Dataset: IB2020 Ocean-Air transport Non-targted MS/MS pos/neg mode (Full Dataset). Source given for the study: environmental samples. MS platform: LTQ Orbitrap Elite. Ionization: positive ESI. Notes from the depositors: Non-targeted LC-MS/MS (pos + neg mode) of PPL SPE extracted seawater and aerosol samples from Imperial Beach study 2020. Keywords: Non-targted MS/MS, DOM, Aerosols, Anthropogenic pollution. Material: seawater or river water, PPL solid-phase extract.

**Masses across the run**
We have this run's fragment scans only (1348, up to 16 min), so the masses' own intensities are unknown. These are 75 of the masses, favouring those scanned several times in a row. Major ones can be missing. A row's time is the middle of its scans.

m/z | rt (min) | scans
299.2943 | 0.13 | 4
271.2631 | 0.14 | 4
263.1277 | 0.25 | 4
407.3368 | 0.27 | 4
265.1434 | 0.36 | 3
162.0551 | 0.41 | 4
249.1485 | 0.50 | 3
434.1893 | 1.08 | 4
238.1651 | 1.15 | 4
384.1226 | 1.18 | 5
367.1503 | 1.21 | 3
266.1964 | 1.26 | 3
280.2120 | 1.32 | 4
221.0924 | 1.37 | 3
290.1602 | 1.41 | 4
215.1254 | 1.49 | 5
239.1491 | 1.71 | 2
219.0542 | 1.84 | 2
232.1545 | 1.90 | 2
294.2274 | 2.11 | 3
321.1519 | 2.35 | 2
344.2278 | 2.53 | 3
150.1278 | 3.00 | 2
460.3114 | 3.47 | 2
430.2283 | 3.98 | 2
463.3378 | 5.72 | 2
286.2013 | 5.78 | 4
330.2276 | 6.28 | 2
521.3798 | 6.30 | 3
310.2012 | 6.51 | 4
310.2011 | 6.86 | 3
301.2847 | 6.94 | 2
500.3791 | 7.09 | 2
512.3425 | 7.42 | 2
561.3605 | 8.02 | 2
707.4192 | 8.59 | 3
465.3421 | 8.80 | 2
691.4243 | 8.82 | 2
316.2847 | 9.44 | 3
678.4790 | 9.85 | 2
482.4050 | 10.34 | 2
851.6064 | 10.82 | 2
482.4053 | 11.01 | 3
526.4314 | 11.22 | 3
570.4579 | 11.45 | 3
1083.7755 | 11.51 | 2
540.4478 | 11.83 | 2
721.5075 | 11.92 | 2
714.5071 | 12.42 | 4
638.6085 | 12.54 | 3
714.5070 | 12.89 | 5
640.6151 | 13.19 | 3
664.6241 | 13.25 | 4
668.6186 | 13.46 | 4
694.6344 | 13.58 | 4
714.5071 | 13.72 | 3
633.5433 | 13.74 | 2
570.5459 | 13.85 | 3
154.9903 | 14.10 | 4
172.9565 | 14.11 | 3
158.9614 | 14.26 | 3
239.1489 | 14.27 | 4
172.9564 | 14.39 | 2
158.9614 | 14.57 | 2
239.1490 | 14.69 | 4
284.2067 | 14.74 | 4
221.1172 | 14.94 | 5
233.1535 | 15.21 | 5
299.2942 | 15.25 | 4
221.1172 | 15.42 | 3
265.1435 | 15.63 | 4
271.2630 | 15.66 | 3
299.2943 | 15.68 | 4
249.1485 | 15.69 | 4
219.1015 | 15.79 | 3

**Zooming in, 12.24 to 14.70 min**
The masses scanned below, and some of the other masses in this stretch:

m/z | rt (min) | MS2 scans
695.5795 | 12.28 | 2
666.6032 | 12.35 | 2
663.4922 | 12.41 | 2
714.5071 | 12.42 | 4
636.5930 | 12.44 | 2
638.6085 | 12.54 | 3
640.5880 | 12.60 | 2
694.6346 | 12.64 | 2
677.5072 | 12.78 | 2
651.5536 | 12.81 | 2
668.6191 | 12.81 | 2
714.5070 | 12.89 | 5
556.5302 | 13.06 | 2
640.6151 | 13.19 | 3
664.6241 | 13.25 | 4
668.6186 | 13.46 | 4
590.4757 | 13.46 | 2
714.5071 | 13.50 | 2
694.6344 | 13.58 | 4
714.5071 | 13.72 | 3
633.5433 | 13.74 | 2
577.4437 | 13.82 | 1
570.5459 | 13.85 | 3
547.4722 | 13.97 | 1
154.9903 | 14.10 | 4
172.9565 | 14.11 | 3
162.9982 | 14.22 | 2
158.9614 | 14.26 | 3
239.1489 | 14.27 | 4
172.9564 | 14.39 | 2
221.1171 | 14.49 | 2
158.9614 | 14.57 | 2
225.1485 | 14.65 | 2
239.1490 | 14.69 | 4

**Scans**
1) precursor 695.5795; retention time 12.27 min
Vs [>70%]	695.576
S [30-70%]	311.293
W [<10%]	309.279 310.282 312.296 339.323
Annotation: Tentative formulas, best first: C46H79O2S+, score 0.69. Top candidate: [M+H]+ of C46H78O2S.

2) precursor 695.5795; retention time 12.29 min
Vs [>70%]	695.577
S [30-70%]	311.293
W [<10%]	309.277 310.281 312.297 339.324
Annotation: Tentative formulas, best first: C40H80NaO7+, score 0.27.

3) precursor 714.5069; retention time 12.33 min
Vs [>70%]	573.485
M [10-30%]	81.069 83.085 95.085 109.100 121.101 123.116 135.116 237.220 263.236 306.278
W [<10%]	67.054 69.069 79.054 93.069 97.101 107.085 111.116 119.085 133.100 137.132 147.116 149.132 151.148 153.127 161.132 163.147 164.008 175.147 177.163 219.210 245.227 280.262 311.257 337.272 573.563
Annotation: Fragments are those of a phosphatidylethanolamine. Mass fits PE 34:3, C39H72NO8P, as [M+H]+.
Fragment ions:
  m/z 67.054 C5H7+
  m/z 69.069 C5H9+
  m/z 81.069 C6H9+
  m/z 83.085 C6H11+
  m/z 93.069 C7H9+
  m/z 95.085 C7H11+
  m/z 97.101 C7H13+
  m/z 107.085 C8H11+
  m/z 109.100 C8H13+
  m/z 121.101 C9H13+
  m/z 123.116 C9H15+
  m/z 133.100 C10H13+
  m/z 135.116 C10H15+
  m/z 137.132 C10H17+
  m/z 149.132 C11H17+
  m/z 161.132 C12H17+
  m/z 163.147 C12H19+
  m/z 219.210 C16H27+
  m/z 237.220 C16H29O+
  m/z 263.236 C18H31O+
  m/z 280.262 C18H34NO+
  m/z 306.278 C20H36NO+
  m/z 311.257 C19H35O3+
  m/z 337.272 C21H37O3+
  m/z 573.485 C37H65O4+ loss of C2H8NO4P

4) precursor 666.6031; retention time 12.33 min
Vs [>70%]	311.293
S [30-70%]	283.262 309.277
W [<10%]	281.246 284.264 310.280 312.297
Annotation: Composition C41H80NO5+; not identified further. Estimated probability 0.98.
Fragment ions:
  m/z 283.262 C18H35O2+
  m/z 309.277 C20H37O2+
  m/z 311.293 C20H39O2+

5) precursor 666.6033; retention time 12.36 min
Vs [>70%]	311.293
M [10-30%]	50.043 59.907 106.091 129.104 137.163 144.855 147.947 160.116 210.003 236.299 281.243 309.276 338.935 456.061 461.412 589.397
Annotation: Tentative composition C41H80NO5+.

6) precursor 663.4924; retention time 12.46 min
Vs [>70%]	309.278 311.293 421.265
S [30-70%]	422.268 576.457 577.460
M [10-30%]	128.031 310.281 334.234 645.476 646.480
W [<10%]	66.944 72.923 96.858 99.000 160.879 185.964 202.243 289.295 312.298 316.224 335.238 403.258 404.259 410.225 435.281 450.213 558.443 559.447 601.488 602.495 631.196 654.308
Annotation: C36H68N2NaO7+; most likely C36H68N2O7 as [M+Na]+. No structure assigned. Estimated probability 0.96.
Possible structures for C36H68N2O7 [M+Na]+ (probability):
  15% CC(C)CCCCCCCCCCCC(=O)OC(CCCCCCCCCCC(C)C)CC(=O)NCC(=O)NC(CO)C(=O)O
  6% CC(C)CCCCCCCCCCCC(CC(=O)NCC(=O)NC(CO)C(=O)O)OC(=O)CCCCCCCCCCC(C)C (in silico)
  5% Topostin D (D640), CCCCCCCCCCCCCC(CC(=O)NCC(=O)NC(CO)C(=O)O)OC(=O)CCCCCCCCCCCC(C)C
  5% NAGlySer 15:0/16:0, CCCCCCCCCCCCCCC(=O)OC(CCCCCCCC)CCCCCCC(=O)NCC(=O)NC(CO)C(=O)O
  4% CCCCCCCCCCCCCC(=O)OC(CCCCCCCC)CCCCCCCC(=O)NCC(=O)NC(CO)C(=O)O
  65% other
Fragment ions:
  m/z 128.031 C3H7NNaO3+
  m/z 309.278 C20H37O2+
  m/z 311.293 C20H39O2+
  m/z 334.234 C18H33NNaO3+
  m/z 421.265 C21H38N2NaO5+
  m/z 435.281 C22H40N2NaO5+
  m/z 576.457 C33H63NNaO5+ loss of C3H5NO2
  m/z 601.488 C35H66N2NaO4+ loss of CH2O3

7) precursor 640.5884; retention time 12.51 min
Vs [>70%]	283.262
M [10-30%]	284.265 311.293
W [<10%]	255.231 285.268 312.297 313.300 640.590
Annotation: Tentative composition C39H78NO5+.
Fragment ions:
  m/z 255.231 C16H31O2+
  m/z 283.262 C18H35O2+
  m/z 311.293 C20H39O2+
  m/z 640.590 C39H78NO5+ precursor

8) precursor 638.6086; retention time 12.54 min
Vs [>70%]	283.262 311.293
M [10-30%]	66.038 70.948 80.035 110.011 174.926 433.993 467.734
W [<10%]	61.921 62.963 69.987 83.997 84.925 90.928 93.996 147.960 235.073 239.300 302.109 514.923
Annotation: Tentative composition C40H80NO4+. Estimated probability 0.79.
Fragment ions:
  m/z 283.262 C18H35O2+
  m/z 311.293 C20H39O2+

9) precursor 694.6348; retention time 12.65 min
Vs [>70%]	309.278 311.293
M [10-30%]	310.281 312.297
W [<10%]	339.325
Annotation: Tentative composition C43H84NO5+. Estimated probability 0.59.
Possible structures for C43H84NO5 [M]+ (probability):
  48% CCCCCCCCC=CCCCCCCCC(=O)OCC[N+](C)(CCO)CCOC(=O)CCCCCCCCCCCCCCCCC
  52% other
Fragment ions:
  m/z 309.278 C20H37O2+
  m/z 311.293 C20H39O2+
  m/z 339.325 C22H43O2+

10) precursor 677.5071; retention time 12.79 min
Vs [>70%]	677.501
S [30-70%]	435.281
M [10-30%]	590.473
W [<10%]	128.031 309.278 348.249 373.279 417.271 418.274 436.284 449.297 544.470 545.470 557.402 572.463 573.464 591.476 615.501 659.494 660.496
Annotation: C37H70N2NaO7+; most likely C37H70N2O7 as [M+Na]+. No structure assigned. Estimated probability 0.99.
Possible structures for C37H70N2O7 [M+Na]+ (probability):
  48% CC(C)CCCCCCCCCCCC(=O)OC(CCCCCCCCCCCC(C)C)CC(=O)NCC(=O)NC(CO)C(=O)O
  7% NAGlySer 15:0/17:0, CCCCCCCCCCCCCCC(=O)OC(CCCCCCCC)CCCCCCCC(=O)NCC(=O)NC(CO)C(=O)O
  5% CCCC(C)CCCCCCCCCC(CC(=O)NCC(=O)NC(CO)C(=O)O)OC(=O)CCCCCCCCCCCC(C)C
  40% other
Fragment ions:
  m/z 128.031 C3H7NNaO3+
  m/z 348.249 C19H35NNaO3+
  m/z 417.271 C22H38N2NaO4+
  m/z 435.281 C22H40N2NaO5+
  m/z 544.470 C35H62NO3+
  m/z 590.473 C34H65NNaO5+ loss of C3H5NO2
  m/z 659.494 C37H68N2NaO6+ loss of H2O
  m/z 677.501 C37H70N2NaO7+ precursor

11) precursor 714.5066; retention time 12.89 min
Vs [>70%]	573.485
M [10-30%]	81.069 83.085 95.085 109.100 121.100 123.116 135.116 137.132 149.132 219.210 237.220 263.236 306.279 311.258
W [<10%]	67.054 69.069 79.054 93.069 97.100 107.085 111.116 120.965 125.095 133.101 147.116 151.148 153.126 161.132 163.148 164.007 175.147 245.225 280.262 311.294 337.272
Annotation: Fragments are those of a phosphatidylethanolamine. Mass fits PE 34:3, C39H72NO8P, as [M+H]+.
Fragment ions:
  m/z 67.054 C5H7+
  m/z 69.069 C5H9+
  m/z 81.069 C6H9+
  m/z 83.085 C6H11+
  m/z 93.069 C7H9+
  m/z 95.085 C7H11+
  m/z 97.100 C7H13+
  m/z 107.085 C8H11+
  m/z 109.100 C8H13+
  m/z 111.116 C8H15+
  m/z 121.100 C9H13+
  m/z 123.116 C9H15+
  m/z 133.101 C10H13+
  m/z 135.116 C10H15+
  m/z 137.132 C10H17+
  m/z 147.116 C11H15+
  m/z 149.132 C11H17+
  m/z 153.126 C10H17O+
  m/z 161.132 C12H17+
  m/z 163.148 C12H19+
  m/z 175.147 C13H19+
  m/z 219.210 C16H27+
  m/z 237.220 C16H29O+
  m/z 245.225 C18H29+
  m/z 263.236 C18H31O+
  m/z 280.262 C18H34NO+
  m/z 306.279 C20H36NO+
  m/z 311.258 C19H35O3+
  m/z 337.272 C21H37O3+
  m/z 573.485 C37H65O4+ loss of C2H8NO4P

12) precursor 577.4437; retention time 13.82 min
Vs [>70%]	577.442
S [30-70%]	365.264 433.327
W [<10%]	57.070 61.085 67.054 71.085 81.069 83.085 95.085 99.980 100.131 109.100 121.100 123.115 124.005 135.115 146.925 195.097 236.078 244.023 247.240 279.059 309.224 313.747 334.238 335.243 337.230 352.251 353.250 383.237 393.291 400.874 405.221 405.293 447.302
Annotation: C33H62NaO6+; most likely C33H62O6 as [M+Na]+. No structure assigned. Estimated probability 0.94.
Fragment ions:
  m/z 67.054 C5H7+
  m/z 71.085 C5H11+
  m/z 81.069 C6H9+
  m/z 83.085 C6H11+
  m/z 95.085 C7H11+
  m/z 109.100 C8H13+
  m/z 123.115 C9H15+
  m/z 135.115 C10H15+
  m/z 365.264 C20H38NaO4+
  m/z 433.327 C25H46NaO4+ loss of C8H16O2
  m/z 577.442 C33H62NaO6+ precursor

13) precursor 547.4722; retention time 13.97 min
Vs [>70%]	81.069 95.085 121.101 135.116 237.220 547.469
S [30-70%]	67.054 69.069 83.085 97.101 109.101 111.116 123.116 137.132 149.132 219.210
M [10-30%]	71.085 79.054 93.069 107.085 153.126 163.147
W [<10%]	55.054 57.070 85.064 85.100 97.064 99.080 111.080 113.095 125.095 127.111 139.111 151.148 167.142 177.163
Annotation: Composition C35H63O4+; not identified further. Estimated probability 0.99. Likely class: Glycerolipids.
Fragment ions:
  m/z 55.054 C4H7+
  m/z 57.070 C4H9+
  m/z 67.054 C5H7+
  m/z 69.069 C5H9+
  m/z 71.085 C5H11+
  m/z 79.054 C6H7+
  m/z 81.069 C6H9+
  m/z 83.085 C6H11+
  m/z 85.064 C5H9O+
  m/z 85.100 C6H13+
  m/z 93.069 C7H9+
  m/z 95.085 C7H11+
  m/z 97.064 C6H9O+
  m/z 97.101 C7H13+
  m/z 99.080 C6H11O+
  m/z 107.085 C8H11+
  m/z 109.101 C8H13+
  m/z 111.080 C7H11O+
  m/z 111.116 C8H15+
  m/z 113.095 C7H13O+
  m/z 121.101 C9H13+
  m/z 123.116 C9H15+
  m/z 125.095 C8H13O+
  m/z 127.111 C8H15O+
  m/z 135.116 C10H15+
  m/z 137.132 C10H17+
  m/z 139.111 C9H15O+
  m/z 149.132 C11H17+
  m/z 151.148 C11H19+
  m/z 153.126 C10H17O+
  m/z 163.147 C12H19+
  m/z 167.142 C11H19O+
  m/z 177.163 C13H21+
  m/z 219.210 C16H27+
  m/z 237.220 C16H29O+
  m/z 547.469 C35H63O4+ precursor

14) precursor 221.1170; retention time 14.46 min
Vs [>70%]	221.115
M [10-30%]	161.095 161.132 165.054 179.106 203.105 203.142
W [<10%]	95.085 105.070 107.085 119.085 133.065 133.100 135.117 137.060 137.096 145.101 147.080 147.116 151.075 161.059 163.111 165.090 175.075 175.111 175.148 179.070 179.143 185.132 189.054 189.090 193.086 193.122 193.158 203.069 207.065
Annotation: Level 3: related to the [M+H]+ ion of Terrecyclic Acid, C=C1C(=O)CC2C3CCC(C(=O)O)C12CC3(C)C, with -C2H4 (-28.0313 Da). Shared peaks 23, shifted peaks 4. Formula C13H16O3, [M+H]+. The scaffold is a hypothesis.
Fragment ions:
  m/z 95.085 C7H11+ loss of C6H6O3
  m/z 105.070 C8H9+ loss of C5H8O3
  m/z 107.085 C8H11+ loss of C5H6O3
  m/z 119.085 C9H11+ loss of C4H6O3
  m/z 133.065 C9H9O+ loss of C4H8O2
  m/z 133.100 C10H13+ loss of C3H4O3
  m/z 135.117 C10H15+ loss of C3H2O3
  m/z 137.060 C8H9O2+ loss of C5H8O
  m/z 145.101 C11H13+ loss of C2H4O3
  m/z 147.080 C10H11O+ loss of C3H6O2
  m/z 147.116 C11H15+ loss of C2H2O3
  m/z 151.075 C9H11O2+ loss of C4H6O
  m/z 161.095 C11H13O+ loss of C2H4O2
  m/z 165.054 C9H9O3+ loss of C4H8
  m/z 165.090 C10H13O2+ loss of C3H4O
  m/z 175.075 C11H11O2+ loss of C2H6O
  m/z 175.111 C12H15O+ loss of CH2O2
  m/z 179.070 C10H11O3+ loss of C3H6
  m/z 179.106 C11H15O2+ loss of C2H2O
  m/z 193.086 C11H13O3+ loss of C2H4
  m/z 193.122 C12H17O2+ loss of CO
  m/z 203.105 C13H15O2+ loss of H2O
  m/z 221.115 C13H17O3+ precursor

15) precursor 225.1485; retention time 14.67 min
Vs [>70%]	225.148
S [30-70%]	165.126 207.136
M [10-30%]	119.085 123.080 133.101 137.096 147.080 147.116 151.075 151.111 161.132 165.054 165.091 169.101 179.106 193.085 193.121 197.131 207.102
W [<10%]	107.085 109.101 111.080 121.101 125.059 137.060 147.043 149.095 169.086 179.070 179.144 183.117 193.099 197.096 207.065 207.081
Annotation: [M+H]+ of C13H20O3, probably Methyl jasmonate, CCC=CCC1C(=O)CCC1CC(=O)OC. Estimated probability 0.78.
Possible structures for C13H20O3 [M+H]+ (probability):
  78% Methyl jasmonate, CCC=CCC1C(=O)CCC1CC(=O)OC
  3% 2-[(1R,2R)-2-[(Z)-hex-2-enyl]-3-oxocyclopentyl]acetic acid, CCCC=CCC1C(=O)CCC1CC(=O)O
  19% other
Fragment ions:
  m/z 107.085 C8H11+ loss of C5H10O3
  m/z 109.101 C8H13+ loss of C5H8O3
  m/z 111.080 C7H11O+ loss of C6H10O2
  m/z 119.085 C9H11+ loss of C4H10O3
  m/z 121.101 C9H13+ loss of C4H8O3
  m/z 123.080 C8H11O+ loss of C5H10O2
  m/z 125.059 C7H9O2+ loss of C6H12O
  m/z 133.101 C10H13+ loss of C3H8O3
  m/z 137.060 C8H9O2+ loss of C5H12O
  m/z 137.096 C9H13O+ loss of C4H8O2
  m/z 147.080 C10H11O+
  m/z 147.116 C11H15+ loss of C2H6O3
  m/z 149.095 C10H13O+ loss of C3H8O2
  m/z 151.075 C9H11O2+ loss of C4H10O
  m/z 151.111 C10H15O+ from *C1CCC(=O)C1CC=CCC
  m/z 161.132 C12H17+ loss of CH2O2 + H2O
  m/z 165.091 C10H13O2+ loss of C3H8O
  m/z 165.126 C11H17O+ from *CC1CCC(=O)C1CC=CCC
  m/z 169.086 C9H13O3+ from *CC1C(=O)CCC1CC(=O)OC
  m/z 179.106 C11H15O2+ loss of C2H6O
  m/z 193.121 C12H17O2+ loss of CH4O
  m/z 207.136 C13H19O2+ loss of H2O
  m/z 225.148 C13H21O3+ precursor

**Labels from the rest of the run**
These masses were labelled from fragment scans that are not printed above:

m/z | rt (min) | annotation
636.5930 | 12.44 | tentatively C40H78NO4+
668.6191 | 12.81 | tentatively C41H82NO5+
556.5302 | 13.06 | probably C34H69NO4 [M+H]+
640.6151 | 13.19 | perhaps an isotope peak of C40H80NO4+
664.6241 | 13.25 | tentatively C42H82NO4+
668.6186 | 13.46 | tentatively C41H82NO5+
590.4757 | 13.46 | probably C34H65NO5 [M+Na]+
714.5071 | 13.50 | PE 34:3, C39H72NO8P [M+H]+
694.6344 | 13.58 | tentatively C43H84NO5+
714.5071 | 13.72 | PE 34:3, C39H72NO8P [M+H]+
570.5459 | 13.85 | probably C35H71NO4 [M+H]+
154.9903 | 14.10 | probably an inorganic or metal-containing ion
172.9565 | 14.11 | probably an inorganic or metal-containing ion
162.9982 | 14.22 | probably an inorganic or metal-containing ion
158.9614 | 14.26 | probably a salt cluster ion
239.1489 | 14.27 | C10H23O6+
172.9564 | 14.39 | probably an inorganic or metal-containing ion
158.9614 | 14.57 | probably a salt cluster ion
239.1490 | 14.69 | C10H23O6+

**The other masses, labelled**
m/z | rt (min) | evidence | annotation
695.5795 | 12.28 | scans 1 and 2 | no label
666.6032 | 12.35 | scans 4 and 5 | C41H80NO5+
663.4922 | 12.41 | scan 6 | probably C36H68N2O7 [M+Na]+
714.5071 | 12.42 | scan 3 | PE 34:3, C39H72NO8P [M+H]+
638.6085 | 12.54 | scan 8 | tentatively C40H80NO4+
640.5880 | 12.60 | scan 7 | tentatively C39H78NO5+
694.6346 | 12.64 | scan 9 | tentatively C43H84NO5+
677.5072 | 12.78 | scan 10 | probably C37H70N2O7 [M+Na]+
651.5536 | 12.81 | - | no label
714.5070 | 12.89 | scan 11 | PE 34:3, C39H72NO8P [M+H]+
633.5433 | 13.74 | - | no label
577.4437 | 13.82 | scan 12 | probably C33H62O6 [M+Na]+
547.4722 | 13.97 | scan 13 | C35H63O4+
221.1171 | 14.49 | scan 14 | probably C13H16O3 [M+H]+
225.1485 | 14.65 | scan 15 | likely Methyl jasmonate, C13H20O3 [M+H]+